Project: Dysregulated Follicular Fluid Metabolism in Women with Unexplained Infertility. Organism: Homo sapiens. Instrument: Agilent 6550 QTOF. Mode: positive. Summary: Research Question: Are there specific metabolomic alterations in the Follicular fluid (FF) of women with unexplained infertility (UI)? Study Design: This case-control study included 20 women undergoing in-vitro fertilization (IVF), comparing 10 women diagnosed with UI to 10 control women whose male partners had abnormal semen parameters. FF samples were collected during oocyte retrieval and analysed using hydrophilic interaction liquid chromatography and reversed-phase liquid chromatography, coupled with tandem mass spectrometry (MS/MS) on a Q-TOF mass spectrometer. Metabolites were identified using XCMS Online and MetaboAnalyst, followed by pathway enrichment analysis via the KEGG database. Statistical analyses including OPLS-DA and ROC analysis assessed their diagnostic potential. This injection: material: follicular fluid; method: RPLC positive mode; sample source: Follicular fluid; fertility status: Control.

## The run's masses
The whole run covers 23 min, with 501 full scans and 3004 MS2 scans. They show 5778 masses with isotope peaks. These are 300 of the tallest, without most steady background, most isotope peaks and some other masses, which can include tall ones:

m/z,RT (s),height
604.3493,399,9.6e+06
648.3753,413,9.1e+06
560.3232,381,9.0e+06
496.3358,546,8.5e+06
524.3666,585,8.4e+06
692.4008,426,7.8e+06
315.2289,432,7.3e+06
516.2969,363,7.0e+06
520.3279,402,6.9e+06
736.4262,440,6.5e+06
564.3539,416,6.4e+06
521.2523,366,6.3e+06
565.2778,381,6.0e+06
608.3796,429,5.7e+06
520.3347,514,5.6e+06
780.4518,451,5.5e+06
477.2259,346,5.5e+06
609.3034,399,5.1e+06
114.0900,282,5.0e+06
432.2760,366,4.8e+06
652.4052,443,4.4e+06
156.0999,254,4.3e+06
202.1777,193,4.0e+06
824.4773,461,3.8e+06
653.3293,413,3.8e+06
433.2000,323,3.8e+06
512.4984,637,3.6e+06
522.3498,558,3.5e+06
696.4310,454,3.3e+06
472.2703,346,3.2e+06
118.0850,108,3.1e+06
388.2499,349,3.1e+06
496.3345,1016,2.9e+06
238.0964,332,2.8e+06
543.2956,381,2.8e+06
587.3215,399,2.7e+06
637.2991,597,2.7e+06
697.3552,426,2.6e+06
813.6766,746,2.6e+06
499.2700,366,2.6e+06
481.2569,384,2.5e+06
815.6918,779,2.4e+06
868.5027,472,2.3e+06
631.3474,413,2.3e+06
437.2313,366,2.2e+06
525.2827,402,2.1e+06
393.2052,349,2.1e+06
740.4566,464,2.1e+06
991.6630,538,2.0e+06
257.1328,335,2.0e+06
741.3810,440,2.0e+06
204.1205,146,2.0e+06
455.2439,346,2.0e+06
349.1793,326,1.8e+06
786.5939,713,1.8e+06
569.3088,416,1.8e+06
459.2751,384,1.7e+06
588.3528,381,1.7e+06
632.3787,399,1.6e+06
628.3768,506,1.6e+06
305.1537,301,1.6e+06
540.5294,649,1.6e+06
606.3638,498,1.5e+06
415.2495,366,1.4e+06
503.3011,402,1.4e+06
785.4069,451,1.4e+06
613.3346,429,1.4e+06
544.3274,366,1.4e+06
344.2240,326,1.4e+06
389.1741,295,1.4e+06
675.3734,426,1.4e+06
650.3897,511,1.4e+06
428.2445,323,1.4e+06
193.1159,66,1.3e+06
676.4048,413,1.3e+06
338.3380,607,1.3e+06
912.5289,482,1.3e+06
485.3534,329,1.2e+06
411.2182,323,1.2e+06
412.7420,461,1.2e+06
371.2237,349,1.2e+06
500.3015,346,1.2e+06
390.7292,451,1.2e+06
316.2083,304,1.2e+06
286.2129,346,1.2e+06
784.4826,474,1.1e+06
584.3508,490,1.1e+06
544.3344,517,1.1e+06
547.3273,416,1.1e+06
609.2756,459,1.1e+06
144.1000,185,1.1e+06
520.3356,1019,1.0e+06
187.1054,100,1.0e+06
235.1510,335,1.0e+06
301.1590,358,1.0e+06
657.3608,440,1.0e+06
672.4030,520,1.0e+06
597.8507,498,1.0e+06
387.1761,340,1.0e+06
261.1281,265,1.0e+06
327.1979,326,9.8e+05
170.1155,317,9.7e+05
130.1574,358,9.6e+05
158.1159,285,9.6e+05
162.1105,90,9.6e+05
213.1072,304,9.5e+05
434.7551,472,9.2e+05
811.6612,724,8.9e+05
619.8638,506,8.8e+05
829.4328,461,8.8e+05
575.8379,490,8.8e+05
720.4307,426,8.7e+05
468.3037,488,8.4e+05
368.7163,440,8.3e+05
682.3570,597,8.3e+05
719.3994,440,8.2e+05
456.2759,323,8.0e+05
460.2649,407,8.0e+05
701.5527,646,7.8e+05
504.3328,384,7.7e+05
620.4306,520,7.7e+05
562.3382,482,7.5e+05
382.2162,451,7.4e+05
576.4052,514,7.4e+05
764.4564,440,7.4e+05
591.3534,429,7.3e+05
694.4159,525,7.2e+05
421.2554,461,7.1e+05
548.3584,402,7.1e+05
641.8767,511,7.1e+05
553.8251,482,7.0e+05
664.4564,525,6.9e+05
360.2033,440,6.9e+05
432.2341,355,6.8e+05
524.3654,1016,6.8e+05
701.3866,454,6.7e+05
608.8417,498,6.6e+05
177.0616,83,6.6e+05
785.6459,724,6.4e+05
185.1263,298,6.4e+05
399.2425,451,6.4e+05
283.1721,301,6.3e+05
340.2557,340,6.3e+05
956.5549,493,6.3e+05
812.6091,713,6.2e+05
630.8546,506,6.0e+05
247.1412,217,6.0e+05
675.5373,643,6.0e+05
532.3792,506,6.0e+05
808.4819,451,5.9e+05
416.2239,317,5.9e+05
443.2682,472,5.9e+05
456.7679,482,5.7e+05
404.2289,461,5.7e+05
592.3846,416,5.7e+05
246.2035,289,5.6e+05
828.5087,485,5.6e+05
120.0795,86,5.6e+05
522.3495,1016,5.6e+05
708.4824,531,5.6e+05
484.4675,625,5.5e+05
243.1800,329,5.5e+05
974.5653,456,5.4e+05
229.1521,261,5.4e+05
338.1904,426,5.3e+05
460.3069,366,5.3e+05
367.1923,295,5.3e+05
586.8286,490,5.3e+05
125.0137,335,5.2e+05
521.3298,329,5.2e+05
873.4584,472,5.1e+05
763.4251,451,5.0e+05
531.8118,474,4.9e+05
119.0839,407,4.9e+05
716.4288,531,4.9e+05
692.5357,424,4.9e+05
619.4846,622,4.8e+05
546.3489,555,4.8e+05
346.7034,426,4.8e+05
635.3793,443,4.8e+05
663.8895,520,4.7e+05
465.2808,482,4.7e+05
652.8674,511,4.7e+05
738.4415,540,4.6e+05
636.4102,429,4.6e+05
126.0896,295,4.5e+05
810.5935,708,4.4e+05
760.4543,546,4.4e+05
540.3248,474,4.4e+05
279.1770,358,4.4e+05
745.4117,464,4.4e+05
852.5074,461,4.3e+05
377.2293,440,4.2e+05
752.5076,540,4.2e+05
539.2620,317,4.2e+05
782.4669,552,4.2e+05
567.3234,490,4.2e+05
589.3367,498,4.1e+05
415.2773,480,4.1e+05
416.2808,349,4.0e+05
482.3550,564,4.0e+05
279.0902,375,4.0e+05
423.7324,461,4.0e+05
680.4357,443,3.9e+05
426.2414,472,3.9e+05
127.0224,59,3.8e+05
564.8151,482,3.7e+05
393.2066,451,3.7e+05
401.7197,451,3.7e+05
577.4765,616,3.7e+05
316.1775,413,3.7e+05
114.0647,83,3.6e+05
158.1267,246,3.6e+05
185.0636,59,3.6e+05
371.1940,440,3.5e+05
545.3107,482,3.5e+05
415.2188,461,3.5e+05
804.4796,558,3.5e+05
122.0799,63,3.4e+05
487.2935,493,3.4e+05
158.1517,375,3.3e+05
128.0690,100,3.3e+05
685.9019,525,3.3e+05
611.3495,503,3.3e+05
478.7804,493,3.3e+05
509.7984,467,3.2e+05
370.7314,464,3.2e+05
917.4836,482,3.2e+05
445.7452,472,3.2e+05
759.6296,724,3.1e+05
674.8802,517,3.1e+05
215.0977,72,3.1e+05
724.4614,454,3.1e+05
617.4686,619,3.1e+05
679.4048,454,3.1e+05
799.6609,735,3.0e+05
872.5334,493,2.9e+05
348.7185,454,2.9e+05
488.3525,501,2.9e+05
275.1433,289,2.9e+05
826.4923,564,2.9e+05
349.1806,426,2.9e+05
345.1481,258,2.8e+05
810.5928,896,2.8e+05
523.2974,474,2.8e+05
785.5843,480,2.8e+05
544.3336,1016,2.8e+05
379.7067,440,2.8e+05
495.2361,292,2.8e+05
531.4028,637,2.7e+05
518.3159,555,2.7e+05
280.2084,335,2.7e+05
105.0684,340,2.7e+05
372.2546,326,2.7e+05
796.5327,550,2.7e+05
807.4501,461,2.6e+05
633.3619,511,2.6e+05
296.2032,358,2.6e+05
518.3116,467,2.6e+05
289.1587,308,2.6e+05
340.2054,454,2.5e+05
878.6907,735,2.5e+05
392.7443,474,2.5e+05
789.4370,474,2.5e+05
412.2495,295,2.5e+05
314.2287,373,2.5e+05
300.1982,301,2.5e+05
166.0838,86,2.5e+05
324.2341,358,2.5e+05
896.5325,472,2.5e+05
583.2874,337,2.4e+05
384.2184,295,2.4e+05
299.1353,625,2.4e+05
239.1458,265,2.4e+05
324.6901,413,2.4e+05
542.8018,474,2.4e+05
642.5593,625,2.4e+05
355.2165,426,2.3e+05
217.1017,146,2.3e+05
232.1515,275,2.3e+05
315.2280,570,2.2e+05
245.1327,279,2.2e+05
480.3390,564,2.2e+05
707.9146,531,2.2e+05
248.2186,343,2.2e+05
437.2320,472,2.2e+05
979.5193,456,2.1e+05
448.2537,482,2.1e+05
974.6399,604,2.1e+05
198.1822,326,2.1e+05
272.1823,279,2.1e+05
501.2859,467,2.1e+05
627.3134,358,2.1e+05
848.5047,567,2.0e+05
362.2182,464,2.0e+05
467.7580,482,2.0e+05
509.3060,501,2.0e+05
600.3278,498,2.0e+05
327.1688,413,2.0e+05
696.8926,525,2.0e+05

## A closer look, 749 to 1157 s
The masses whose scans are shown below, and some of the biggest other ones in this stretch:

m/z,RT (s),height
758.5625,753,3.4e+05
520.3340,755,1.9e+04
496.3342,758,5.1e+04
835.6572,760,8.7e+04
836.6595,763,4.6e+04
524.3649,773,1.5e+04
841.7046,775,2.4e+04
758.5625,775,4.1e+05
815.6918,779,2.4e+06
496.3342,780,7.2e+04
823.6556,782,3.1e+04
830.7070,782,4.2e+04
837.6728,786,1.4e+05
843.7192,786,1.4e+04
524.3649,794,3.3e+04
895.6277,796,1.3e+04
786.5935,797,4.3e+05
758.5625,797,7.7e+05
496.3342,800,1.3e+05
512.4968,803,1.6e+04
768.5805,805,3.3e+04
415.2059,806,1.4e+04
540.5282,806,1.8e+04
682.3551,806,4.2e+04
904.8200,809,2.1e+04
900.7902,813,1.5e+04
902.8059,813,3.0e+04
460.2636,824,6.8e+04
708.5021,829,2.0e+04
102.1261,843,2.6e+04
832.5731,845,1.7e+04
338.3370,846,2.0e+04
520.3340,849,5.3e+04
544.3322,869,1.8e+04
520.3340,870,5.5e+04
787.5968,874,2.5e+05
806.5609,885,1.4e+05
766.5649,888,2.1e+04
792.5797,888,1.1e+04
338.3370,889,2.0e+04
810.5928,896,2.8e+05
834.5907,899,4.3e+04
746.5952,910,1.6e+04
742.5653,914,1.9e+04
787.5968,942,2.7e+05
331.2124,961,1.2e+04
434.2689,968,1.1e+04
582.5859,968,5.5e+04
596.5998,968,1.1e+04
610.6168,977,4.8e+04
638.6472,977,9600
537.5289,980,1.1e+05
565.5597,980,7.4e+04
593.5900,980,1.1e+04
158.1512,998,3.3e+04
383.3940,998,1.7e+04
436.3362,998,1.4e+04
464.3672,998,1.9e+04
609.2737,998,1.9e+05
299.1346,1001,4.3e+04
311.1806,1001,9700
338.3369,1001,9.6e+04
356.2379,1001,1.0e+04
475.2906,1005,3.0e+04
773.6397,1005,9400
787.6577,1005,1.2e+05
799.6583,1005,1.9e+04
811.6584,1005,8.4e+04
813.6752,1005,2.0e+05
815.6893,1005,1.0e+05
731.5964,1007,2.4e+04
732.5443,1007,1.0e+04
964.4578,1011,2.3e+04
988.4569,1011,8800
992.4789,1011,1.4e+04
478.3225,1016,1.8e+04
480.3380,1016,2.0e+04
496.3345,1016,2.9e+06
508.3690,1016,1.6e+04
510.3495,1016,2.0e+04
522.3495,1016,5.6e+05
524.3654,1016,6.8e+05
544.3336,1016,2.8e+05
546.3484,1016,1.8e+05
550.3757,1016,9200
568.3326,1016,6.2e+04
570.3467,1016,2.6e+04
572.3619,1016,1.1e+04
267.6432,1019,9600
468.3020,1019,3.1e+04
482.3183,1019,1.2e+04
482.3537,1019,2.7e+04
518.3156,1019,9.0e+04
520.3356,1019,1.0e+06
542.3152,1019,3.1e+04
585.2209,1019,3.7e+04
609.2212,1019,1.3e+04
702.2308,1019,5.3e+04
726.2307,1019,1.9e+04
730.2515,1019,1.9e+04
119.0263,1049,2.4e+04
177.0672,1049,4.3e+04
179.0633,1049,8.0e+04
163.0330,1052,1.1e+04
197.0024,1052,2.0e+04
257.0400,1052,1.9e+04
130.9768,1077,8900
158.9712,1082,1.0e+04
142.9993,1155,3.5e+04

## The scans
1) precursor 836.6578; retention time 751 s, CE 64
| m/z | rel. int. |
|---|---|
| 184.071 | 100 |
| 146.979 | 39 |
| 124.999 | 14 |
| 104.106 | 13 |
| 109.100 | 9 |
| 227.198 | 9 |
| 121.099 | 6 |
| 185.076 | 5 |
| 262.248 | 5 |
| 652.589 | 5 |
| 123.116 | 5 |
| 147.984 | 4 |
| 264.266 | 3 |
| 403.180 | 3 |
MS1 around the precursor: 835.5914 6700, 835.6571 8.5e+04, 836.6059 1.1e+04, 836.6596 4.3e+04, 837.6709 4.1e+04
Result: Low-mass fragments fit 121.099 C9H13+, 109.100 C8H13+, 104.106 C5H14NO+. No formula scored well. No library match.

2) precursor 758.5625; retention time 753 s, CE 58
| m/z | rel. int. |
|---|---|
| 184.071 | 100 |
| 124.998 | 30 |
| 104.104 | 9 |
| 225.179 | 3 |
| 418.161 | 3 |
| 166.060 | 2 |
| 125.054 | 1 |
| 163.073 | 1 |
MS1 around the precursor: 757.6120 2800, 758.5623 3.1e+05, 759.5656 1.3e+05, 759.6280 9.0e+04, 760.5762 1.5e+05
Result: Lipid: PC 34:2 (C42H80NO8P, [M+H]+).
Annotated peaks:
  124.998 = C2H6O4P+
  184.071 = C5H15NO4P+

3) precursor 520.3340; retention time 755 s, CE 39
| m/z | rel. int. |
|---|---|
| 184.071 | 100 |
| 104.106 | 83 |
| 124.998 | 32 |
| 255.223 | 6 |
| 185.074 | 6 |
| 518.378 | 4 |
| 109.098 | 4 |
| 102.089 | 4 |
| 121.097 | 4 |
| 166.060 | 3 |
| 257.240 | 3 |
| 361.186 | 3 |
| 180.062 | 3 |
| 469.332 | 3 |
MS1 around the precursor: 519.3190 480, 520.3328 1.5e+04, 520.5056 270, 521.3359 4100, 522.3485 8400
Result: Lipid: LPC 18:2 (C26H50NO7P, [M+H]+).
Annotated peaks:
  104.106 = C5H14NO+
  124.998 = C2H6O4P+

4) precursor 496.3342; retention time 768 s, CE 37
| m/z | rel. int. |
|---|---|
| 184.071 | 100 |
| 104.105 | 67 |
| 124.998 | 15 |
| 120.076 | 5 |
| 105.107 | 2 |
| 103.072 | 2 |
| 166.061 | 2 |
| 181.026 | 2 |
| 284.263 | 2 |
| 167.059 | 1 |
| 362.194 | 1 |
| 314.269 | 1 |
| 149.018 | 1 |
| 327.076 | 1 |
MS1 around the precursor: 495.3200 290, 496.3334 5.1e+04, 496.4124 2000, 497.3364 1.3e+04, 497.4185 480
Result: Level 3: LPC 16:0 | C24H50NO7P | [M+H]+.
Annotated peaks:
  104.105 = C5H14NO+

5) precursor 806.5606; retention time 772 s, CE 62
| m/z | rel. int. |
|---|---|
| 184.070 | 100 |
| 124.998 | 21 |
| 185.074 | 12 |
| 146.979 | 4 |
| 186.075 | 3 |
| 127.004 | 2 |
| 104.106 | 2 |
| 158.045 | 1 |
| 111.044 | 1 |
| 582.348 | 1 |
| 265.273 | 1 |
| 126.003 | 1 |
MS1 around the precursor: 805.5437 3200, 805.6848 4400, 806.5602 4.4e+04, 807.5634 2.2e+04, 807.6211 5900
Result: Composition C46H81NO8P+; not identified further.
Annotated peaks:
  124.998 = C2H6O4P+

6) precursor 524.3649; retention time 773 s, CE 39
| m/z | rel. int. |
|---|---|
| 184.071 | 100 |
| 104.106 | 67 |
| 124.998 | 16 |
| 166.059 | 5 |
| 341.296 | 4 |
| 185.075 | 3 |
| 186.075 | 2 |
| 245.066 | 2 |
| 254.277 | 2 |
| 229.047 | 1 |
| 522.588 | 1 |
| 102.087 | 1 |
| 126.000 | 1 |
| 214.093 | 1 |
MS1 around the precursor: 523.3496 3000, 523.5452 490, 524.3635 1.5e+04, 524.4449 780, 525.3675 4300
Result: LPC 18:0, C26H54NO7P, [M+H]+; lysophosphatidylcholine by its class-specific fragments.
Annotated peaks:
  104.106 = C5H14NO+
  124.998 = C2H6O4P+
  184.071 = C5H15NO4P+

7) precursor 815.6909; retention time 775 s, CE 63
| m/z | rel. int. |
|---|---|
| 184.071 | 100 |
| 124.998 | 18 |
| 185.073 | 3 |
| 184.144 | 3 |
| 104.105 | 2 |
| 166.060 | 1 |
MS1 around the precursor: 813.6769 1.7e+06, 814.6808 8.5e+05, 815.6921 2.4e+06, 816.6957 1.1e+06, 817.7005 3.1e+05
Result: SM 42:1;O2, C47H95N2O6P, [M+H]+; sphingomyelin by its class-specific fragments.
Annotated peaks:
  184.071 = C5H15NO4P+

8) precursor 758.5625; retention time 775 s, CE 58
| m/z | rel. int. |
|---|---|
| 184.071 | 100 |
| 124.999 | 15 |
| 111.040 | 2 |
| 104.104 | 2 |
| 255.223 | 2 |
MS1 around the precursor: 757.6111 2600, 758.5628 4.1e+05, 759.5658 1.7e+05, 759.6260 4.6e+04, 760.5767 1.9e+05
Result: phosphatidylcholine; PC 34:2; C42H80NO8P; [M+H]+. Sum composition; the individual chains are not resolved.
Annotated peaks:
  124.999 = C2H6O4P+

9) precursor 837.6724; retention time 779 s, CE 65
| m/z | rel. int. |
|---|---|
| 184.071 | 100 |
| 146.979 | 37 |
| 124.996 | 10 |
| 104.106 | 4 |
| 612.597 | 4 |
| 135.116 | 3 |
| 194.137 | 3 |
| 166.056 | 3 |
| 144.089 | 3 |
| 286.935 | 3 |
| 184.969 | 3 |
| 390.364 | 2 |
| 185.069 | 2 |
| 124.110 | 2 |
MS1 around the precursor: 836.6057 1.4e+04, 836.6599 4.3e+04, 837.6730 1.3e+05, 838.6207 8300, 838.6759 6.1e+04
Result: Composition C47H95N2NaO6P+; not identified further. Another ion of the same compound would help confirm this.
Annotated peaks:
  104.106 = C5H14NO+
  124.996 = C4HN2O3+

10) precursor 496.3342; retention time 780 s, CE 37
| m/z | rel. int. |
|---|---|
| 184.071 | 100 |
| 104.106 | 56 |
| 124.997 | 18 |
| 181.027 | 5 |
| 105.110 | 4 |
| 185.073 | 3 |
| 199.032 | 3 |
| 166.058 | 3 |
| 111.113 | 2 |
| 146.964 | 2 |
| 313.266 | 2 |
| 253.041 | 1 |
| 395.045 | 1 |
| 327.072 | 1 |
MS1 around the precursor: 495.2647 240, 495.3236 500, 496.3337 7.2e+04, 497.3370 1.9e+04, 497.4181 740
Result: lysophosphatidylcholine; LPC 16:0; C24H50NO7P; [M+H]+.
Annotated peaks:
  104.106 = C5H14NO+
  184.071 = C5H15NO4P+

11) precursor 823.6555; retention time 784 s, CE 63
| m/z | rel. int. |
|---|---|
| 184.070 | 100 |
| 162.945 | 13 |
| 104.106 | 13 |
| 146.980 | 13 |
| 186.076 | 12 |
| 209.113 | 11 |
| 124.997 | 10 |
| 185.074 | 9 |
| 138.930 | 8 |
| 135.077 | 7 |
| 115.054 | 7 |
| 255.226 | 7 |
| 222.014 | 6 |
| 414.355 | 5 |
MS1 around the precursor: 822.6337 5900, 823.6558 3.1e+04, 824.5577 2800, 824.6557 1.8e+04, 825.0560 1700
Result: Low-mass fragments fit 115.054 C9H7+, 104.106 C5H14NO+. No formula scored well. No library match.

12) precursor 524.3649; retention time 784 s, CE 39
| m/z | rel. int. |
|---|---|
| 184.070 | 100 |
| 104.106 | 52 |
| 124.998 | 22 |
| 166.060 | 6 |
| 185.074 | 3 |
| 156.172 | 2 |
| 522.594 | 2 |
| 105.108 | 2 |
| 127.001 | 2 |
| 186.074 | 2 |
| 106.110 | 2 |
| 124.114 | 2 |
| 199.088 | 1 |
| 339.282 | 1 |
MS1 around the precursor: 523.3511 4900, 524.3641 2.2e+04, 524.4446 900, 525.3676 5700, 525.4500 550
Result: lysophosphatidylcholine; LPC 18:0; C26H54NO7P; [M+H]+.
Annotated peaks:
  104.106 = C5H14NO+
  124.998 = C2H6O4P+

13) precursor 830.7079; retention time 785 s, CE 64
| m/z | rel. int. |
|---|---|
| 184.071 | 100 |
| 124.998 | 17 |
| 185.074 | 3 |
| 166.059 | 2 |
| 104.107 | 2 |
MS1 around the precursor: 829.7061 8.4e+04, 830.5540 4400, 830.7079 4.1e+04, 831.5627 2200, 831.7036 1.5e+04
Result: Tentative composition C47H97N3O6P+. Another ion of the same compound would help confirm this.

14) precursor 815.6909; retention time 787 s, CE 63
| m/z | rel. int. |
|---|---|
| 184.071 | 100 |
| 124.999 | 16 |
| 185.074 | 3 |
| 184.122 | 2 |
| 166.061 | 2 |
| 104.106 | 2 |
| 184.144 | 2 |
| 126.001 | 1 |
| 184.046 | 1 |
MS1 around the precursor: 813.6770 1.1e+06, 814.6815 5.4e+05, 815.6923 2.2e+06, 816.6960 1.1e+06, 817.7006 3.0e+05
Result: Level 3: SM 42:1;O2 | C47H95N2O6P | [M+H]+.
Annotated peaks:
  124.999 = C2H6O4P+
  184.071 = C5H15NO4P+

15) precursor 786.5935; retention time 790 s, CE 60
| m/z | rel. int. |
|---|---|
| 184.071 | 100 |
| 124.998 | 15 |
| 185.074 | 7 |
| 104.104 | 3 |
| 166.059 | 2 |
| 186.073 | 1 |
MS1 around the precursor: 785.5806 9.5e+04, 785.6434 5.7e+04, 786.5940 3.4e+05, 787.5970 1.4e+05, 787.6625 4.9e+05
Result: Level 3: PC 36:2 | C44H84NO8P | [M+H]+. Sum composition; the individual chains are not resolved.
Annotated peaks:
  184.071 = C5H15NO4P+

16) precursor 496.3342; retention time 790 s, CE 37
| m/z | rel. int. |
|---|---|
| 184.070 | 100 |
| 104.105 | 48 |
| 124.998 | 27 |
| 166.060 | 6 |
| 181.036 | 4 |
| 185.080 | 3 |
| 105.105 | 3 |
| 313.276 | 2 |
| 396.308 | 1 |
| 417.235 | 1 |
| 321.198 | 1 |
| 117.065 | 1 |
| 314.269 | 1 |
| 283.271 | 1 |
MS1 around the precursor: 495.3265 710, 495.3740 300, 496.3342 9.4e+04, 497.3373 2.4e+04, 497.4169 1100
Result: Lipid: LPC 16:0 (C24H50NO7P, [M+H]+).
Annotated peaks:
  124.998 = C2H6O4P+

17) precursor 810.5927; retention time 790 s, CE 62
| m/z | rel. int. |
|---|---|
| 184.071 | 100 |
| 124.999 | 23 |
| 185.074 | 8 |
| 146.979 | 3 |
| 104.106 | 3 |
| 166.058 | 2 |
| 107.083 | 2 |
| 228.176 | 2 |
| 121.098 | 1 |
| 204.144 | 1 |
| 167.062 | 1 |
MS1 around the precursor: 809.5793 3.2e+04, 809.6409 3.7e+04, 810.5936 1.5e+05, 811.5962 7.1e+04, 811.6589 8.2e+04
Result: C46H85NO8P+; most likely C46H84NO8P as [M+H]+. No structure assigned. Class: Glycerophospholipids.
Annotated peaks:
  124.999 = C2H6O4P+
  184.071 = C5H15NO4P+

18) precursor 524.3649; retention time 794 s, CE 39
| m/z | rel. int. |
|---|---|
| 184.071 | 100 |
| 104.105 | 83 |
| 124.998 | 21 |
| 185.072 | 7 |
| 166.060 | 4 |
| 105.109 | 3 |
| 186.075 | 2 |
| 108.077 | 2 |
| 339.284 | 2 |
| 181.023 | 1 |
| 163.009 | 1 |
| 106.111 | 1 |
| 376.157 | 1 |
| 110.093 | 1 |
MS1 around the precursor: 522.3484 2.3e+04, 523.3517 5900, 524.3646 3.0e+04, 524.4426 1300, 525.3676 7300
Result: [M+H]+ of LPC 18:0, C26H54NO7P (rule-based lipid annotation).
Annotated peaks:
  104.105 = C5H14NO+
  184.071 = C5H15NO4P+

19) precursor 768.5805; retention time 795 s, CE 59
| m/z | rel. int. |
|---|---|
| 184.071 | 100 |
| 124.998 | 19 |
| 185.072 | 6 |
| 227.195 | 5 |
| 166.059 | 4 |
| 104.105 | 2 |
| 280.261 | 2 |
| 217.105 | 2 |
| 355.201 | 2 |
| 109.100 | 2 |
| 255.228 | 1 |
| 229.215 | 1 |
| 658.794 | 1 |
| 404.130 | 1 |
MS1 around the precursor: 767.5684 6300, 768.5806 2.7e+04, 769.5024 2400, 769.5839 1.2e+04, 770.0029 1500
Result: Level 3: PC O-36:4 | C44H82NO7P | [M+H]+.
Annotated peaks:
  124.998 = C2H6O4P+
  184.071 = C5H15NO4P+

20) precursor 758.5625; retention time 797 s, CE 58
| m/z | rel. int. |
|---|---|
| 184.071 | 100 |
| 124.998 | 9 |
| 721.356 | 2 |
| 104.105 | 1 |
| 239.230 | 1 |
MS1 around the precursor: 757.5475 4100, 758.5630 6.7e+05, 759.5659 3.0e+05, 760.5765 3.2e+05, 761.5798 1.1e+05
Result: phosphatidylcholine; PC 34:2; C42H80NO8P; [M+H]+.
Annotated peaks:
  124.998 = C2H6O4P+
  184.071 = C5H15NO4P+

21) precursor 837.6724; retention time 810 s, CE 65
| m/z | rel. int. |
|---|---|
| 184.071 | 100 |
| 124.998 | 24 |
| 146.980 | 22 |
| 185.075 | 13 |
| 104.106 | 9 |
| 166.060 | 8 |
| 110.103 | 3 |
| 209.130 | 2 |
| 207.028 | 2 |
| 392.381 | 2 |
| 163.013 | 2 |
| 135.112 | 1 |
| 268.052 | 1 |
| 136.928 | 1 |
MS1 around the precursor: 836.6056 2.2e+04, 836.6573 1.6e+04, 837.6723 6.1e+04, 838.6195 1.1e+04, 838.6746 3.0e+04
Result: Tentative composition C47H95N2NaO6P+. Another ion of the same compound would help confirm this.
Annotated peaks:
  104.106 = C5H14NO+
  124.998 = C4HN2O3+

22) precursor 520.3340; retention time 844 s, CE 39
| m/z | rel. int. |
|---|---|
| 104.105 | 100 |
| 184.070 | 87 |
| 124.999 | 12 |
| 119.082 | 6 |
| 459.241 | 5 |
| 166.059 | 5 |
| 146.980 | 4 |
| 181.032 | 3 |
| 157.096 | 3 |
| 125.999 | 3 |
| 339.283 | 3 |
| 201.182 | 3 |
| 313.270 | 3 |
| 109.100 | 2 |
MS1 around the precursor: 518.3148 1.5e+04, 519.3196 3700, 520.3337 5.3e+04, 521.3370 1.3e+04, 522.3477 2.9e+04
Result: C26H51NO7P+; most likely C26H50NO7P as [M+H]+. No structure assigned. A better scan would help confirm this.
Annotated peaks:
  104.105 = C5H14NO+
  124.999 = C2H6O4P+

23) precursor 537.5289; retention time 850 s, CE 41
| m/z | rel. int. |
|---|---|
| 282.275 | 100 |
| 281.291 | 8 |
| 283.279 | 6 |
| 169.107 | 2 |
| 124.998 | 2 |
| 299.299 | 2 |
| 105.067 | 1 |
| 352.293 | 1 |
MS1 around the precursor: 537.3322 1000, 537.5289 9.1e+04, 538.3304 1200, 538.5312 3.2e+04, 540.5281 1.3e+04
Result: Composition C34H69N2O2+; not identified further. A better scan would help confirm this. Some main peaks are unassigned, so the spectrum may be mixed.

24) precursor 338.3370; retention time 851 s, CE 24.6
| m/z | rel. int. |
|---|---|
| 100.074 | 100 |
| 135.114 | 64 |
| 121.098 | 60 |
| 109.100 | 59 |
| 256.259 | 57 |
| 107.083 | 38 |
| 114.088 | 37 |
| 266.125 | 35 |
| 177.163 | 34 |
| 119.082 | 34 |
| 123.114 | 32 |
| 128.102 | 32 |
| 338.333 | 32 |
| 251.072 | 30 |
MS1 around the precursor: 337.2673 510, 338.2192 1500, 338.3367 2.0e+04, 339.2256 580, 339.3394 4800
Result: Composition C22H44NO+; not identified further. A better scan would help confirm this. Some main peaks are unassigned, so the spectrum may be mixed.

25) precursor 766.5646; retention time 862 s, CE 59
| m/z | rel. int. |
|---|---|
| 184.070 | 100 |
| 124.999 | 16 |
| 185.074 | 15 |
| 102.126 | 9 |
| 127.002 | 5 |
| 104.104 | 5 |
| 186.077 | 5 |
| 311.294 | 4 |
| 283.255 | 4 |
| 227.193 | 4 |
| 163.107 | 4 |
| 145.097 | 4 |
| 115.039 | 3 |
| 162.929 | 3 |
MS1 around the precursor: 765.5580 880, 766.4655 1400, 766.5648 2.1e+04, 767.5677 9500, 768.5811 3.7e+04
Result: Low-mass fragments fit 127.002 C5H3O4+, 102.126 C6H16N+. No formula scored well. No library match.

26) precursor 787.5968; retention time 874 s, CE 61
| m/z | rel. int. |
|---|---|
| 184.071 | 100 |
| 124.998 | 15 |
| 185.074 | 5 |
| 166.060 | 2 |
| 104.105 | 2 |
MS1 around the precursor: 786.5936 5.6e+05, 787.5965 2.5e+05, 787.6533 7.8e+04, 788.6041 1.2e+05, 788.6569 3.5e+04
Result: Composition C44H85NO8P+; not identified further. Class: Glycerophospholipids. The selected precursor is its M+1 isotope peak.

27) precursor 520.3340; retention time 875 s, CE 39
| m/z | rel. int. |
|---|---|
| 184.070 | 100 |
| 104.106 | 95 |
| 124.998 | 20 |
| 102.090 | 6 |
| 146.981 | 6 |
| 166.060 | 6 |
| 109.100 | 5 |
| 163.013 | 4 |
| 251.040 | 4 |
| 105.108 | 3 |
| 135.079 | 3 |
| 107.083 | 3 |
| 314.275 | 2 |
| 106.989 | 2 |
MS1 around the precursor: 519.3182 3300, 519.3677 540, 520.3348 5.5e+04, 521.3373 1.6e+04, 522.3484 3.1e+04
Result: C26H51NO7P+; most likely C26H50NO7P as [M+H]+. No structure assigned.
Annotated peaks:
  102.090 = C5H12NO+
  104.106 = C5H14NO+
  109.100 = C8H13+

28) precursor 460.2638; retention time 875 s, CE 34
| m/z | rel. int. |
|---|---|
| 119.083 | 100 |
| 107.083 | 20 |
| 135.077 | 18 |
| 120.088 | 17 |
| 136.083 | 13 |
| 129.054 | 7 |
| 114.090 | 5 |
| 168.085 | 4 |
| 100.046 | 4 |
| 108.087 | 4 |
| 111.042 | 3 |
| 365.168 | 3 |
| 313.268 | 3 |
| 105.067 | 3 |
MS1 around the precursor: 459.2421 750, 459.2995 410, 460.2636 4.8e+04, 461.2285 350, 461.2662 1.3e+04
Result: Composition C26H38NO6+; not identified further. A better scan would help confirm this. Some main peaks are unassigned, so the spectrum may be mixed.

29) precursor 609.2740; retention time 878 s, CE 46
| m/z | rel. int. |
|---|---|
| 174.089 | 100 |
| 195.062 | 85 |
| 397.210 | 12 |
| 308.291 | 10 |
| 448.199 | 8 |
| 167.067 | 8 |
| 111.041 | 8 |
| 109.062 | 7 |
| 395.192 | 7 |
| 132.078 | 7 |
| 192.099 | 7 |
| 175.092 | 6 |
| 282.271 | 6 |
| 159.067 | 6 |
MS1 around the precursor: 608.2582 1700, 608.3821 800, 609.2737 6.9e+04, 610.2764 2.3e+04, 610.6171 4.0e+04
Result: Composition C33H41N2O9+; not identified further. A better scan would help confirm this.

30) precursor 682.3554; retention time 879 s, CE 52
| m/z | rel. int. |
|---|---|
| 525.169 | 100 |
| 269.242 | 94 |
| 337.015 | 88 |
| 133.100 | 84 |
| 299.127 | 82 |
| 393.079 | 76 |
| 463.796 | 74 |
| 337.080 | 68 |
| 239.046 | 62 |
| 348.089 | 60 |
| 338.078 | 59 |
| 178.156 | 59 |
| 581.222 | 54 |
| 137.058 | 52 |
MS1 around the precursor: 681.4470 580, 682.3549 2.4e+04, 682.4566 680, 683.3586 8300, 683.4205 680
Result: Low-mass fragments fit 133.100 C10H13+. No formula scored well. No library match.

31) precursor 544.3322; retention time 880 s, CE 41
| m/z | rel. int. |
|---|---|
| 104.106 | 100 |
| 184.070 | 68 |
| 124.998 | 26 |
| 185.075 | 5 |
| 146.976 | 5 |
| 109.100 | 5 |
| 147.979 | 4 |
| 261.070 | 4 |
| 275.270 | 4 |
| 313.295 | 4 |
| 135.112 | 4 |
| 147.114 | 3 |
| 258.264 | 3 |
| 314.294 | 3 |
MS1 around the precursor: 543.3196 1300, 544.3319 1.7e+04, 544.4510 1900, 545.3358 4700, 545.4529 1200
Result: A weak lead: LPC 20:4, C28H50NO7P, [M+H]+. A better scan would help confirm this.
Annotated peaks:
  104.106 = C5H14NO+
  109.100 = C8H13+
  124.998 = C2H6O4P+

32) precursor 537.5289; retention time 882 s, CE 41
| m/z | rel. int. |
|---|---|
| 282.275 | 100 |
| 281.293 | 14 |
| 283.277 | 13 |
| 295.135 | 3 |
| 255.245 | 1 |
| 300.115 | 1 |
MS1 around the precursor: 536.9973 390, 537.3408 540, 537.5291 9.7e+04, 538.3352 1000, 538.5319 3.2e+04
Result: Composition C34H69N2O2+; not identified further. A better scan would help confirm this. Some main peaks are unassigned, so the spectrum may be mixed.

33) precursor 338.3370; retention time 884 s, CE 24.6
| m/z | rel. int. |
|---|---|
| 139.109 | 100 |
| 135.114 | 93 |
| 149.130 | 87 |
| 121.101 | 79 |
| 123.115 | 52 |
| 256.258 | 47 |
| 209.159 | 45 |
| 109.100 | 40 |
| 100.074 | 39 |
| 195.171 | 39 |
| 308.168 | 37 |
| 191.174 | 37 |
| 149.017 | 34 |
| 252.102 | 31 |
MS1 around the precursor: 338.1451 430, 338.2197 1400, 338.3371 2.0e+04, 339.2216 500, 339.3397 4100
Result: Composition C22H44NO+; not identified further. A better scan would help confirm this. Some main peaks are unassigned, so the spectrum may be mixed.

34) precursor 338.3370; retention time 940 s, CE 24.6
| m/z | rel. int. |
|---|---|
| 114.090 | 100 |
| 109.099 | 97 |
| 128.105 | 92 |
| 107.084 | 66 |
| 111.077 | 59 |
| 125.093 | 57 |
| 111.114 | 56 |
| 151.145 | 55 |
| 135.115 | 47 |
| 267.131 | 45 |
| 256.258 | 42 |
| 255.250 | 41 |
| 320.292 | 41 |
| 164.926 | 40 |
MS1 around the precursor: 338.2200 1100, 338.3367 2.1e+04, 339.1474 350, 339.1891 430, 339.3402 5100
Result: Composition C22H44NO+; not identified further. A better scan would help confirm this. Some main peaks are unassigned, so the spectrum may be mixed.

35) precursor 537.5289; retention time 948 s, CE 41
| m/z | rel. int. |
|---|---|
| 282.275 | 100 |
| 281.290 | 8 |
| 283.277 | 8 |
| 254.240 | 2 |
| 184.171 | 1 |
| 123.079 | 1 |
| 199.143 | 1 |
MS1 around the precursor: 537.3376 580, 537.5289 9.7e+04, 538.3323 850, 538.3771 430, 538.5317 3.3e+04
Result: Composition C34H69N2O2+; not identified further. A better scan would help confirm this. Some main peaks are unassigned, so the spectrum may be mixed.

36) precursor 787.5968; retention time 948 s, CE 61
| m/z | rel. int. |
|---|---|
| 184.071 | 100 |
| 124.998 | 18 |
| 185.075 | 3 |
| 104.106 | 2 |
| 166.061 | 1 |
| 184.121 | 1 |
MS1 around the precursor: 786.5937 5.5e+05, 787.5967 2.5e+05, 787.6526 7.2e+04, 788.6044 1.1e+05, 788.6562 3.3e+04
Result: Composition C44H85NO8P+; not identified further. Class: Glycerophospholipids. The selected precursor is its M+1 isotope peak.

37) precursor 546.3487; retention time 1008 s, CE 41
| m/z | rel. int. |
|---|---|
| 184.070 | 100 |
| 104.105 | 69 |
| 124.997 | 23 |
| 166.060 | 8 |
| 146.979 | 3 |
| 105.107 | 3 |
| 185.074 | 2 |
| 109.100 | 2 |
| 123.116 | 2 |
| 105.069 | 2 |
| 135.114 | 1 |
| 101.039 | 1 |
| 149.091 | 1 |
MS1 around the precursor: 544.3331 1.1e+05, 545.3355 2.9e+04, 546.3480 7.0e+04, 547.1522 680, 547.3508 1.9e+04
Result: Composition C26H54NNaO7P+; not identified further. Another ion of the same compound would help confirm this.

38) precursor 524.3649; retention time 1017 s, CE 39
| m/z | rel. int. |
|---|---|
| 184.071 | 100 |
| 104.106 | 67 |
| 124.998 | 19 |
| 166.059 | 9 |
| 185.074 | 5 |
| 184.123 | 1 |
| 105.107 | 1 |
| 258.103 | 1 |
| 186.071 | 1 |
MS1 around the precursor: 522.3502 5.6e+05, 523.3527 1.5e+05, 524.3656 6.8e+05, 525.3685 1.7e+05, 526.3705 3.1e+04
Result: Elutes with scan 37, and together they fit one molecule, C26H54NO7P, as [M+Na]+ there and [M+H]+ here. Level 3: LPC 18:0 | C26H54NO7P | [M+H]+.
Annotated peaks:
  104.106 = C5H14NO+
  184.071 = C5H15NO4P+

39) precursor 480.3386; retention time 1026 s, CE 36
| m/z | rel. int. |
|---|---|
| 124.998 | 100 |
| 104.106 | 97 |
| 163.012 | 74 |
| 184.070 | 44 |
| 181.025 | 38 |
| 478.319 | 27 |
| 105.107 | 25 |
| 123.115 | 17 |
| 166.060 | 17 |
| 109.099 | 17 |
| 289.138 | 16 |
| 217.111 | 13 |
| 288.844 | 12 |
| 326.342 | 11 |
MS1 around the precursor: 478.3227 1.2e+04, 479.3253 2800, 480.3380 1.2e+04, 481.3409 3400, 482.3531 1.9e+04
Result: Low-mass fragments fit 123.115 C9H15+, 109.099 C8H13+, 104.106 C5H14NO+. Commonly read as 104.106 (choline), though other structures fit. No formula scored well. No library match.

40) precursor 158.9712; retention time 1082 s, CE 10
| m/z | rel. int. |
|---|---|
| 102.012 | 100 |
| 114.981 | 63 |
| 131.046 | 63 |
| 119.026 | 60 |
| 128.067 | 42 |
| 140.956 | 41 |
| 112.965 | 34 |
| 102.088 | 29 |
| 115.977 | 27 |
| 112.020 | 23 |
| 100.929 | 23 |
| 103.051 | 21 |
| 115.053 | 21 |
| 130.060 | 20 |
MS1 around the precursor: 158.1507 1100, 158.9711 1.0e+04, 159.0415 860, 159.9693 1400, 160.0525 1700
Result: Mass differences fit CO2 to 114.981, CH2O2 to 112.965. No formula scored well. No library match.

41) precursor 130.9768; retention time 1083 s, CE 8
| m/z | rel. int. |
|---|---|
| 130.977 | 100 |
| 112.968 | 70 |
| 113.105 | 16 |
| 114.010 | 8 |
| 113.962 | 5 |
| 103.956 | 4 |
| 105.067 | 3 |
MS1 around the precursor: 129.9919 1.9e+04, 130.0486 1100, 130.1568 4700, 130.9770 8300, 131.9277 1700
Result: Reads as inorganic or metal-containing ion.

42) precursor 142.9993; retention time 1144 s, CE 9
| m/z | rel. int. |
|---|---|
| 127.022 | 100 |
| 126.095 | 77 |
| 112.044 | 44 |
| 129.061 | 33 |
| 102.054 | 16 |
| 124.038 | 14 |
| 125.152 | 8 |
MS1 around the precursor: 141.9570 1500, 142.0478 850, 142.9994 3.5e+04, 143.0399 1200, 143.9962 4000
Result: No formula scored well. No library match.

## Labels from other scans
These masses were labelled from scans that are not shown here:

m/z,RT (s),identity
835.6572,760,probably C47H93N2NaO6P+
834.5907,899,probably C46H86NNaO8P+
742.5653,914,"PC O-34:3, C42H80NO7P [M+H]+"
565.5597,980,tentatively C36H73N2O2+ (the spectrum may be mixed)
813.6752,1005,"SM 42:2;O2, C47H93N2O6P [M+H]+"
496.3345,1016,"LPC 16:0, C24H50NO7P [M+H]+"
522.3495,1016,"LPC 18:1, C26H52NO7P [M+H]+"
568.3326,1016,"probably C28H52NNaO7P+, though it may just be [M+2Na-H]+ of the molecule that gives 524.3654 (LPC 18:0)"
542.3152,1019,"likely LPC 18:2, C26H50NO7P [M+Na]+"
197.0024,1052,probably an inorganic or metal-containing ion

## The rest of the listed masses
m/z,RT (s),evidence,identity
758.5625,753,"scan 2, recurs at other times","PC 34:2, C42H80NO8P [M+H]+ (perhaps background, or a peak's tail)"
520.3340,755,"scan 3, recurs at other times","LPC 18:2, C26H50NO7P [M+H]+ (perhaps background, or a peak's tail)"
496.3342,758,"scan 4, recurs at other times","LPC 16:0, C24H50NO7P [M+H]+ (perhaps background, or a peak's tail)"
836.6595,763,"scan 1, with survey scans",probably an isotope peak of 835.6572
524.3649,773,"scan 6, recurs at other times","LPC 18:0, C26H54NO7P [M+H]+ (perhaps background, or a peak's tail)"
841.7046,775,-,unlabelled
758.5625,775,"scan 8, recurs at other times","PC 34:2, C42H80NO8P [M+H]+ (perhaps background, or a peak's tail)"
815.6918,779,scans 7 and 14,"SM 42:1;O2, C47H95N2O6P [M+H]+"
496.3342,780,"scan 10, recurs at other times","LPC 16:0, C24H50NO7P [M+H]+ (perhaps background, or a peak's tail)"
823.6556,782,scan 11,unlabelled
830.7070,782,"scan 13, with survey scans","probably an isotope peak of 829.7055, and not the ion that its scan alone suggests"
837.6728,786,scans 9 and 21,probably C47H95N2NaO6P+
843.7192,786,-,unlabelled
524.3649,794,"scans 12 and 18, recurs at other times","LPC 18:0, C26H54NO7P [M+H]+ (perhaps background, or a peak's tail)"
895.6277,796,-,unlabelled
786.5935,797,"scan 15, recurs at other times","PC 36:2, C44H84NO8P [M+H]+ (perhaps background, or a peak's tail)"
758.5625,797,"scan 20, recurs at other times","PC 34:2, C42H80NO8P [M+H]+ (perhaps background, or a peak's tail)"
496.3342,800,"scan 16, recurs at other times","LPC 16:0, C24H50NO7P [M+H]+ (perhaps background, or a peak's tail)"
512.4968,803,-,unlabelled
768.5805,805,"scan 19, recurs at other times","PC O-36:4, C44H82NO7P [M+H]+ (perhaps background, or a peak's tail)"
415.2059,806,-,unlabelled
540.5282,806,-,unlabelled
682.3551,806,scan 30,unlabelled
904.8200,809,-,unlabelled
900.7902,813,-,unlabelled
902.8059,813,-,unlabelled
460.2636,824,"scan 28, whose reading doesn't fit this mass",unlabelled
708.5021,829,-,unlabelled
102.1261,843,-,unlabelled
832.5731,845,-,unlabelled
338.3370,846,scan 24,probably C22H44NO+ (the spectrum may be mixed)
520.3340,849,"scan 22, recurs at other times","probably C26H50NO7P [M+H]+ (perhaps background, or a peak's tail)"
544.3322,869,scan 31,"tentatively LPC 20:4, C28H50NO7P [M+H]+"
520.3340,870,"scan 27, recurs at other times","probably C26H50NO7P [M+H]+ (perhaps background, or a peak's tail)"
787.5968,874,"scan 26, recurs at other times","perhaps an isotope peak of C44H85NO8P+ (perhaps background, or a peak's tail)"
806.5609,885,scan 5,C46H81NO8P+
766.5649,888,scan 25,unlabelled
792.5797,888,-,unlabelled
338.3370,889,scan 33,probably C22H44NO+ (the spectrum may be mixed)
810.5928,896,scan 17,probably C46H84NO8P [M+H]+
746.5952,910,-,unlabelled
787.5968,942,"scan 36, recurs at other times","perhaps an isotope peak of C44H85NO8P+ (perhaps background, or a peak's tail)"
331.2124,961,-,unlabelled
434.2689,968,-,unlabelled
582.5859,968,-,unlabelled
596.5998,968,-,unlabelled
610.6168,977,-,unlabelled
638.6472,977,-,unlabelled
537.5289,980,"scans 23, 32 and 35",probably C34H69N2O2+ (the spectrum may be mixed)
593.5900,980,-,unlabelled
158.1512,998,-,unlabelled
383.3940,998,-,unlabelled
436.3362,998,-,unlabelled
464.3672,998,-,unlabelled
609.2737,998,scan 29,probably C33H41N2O9+
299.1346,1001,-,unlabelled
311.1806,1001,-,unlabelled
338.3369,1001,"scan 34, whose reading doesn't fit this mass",unlabelled
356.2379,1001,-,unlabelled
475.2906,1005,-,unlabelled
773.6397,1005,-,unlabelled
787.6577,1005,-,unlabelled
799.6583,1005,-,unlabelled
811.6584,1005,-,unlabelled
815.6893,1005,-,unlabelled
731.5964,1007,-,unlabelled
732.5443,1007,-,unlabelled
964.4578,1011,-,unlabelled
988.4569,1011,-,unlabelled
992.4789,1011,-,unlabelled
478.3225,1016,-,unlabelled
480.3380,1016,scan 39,unlabelled
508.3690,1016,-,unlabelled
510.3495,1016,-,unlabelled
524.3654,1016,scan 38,"LPC 18:0, C26H54NO7P [M+H]+"
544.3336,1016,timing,probably [M+Na]+ of the molecule that gives 522.3495 (LPC 18:1)
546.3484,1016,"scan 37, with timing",probably [M+Na]+ of the molecule that gives 524.3654 (LPC 18:0)
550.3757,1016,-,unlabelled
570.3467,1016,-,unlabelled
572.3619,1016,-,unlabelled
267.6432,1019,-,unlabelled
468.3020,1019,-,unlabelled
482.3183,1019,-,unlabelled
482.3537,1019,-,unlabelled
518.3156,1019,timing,probably [M+Na]+ of the molecule that gives 496.3345 (LPC 16:0)
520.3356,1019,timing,probably [M+H]+ of the molecule that gives 542.3152 (likely LPC 18:2)
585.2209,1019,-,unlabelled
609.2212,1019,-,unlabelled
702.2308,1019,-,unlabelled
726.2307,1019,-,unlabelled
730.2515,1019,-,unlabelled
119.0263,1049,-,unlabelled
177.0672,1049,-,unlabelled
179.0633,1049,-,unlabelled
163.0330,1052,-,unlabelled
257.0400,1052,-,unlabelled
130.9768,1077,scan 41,probably an inorganic or metal-containing ion
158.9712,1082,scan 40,unlabelled
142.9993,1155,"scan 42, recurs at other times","unlabelled (perhaps background, or a peak's tail)"

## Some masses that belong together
- At 1016 s, 2 masses probably come from one molecule, LPC 18:0 (C26H54NO7P): 524.3654 [M+H]+ and 546.3484 [M+Na]+.
- At 1016 s, 2 masses probably come from one molecule, LPC 16:0 (C24H50NO7P): 496.3345 [M+H]+ and 518.3156 [M+Na]+.
- At 1016 s, 2 masses probably come from one molecule, LPC 18:1 (C26H52NO7P): 522.3495 [M+H]+ and 544.3336 [M+Na]+.
- At 1019 s, 2 masses probably come from one molecule, likely LPC 18:2 (C26H50NO7P): 542.3152 [M+Na]+ and 520.3356 [M+H]+.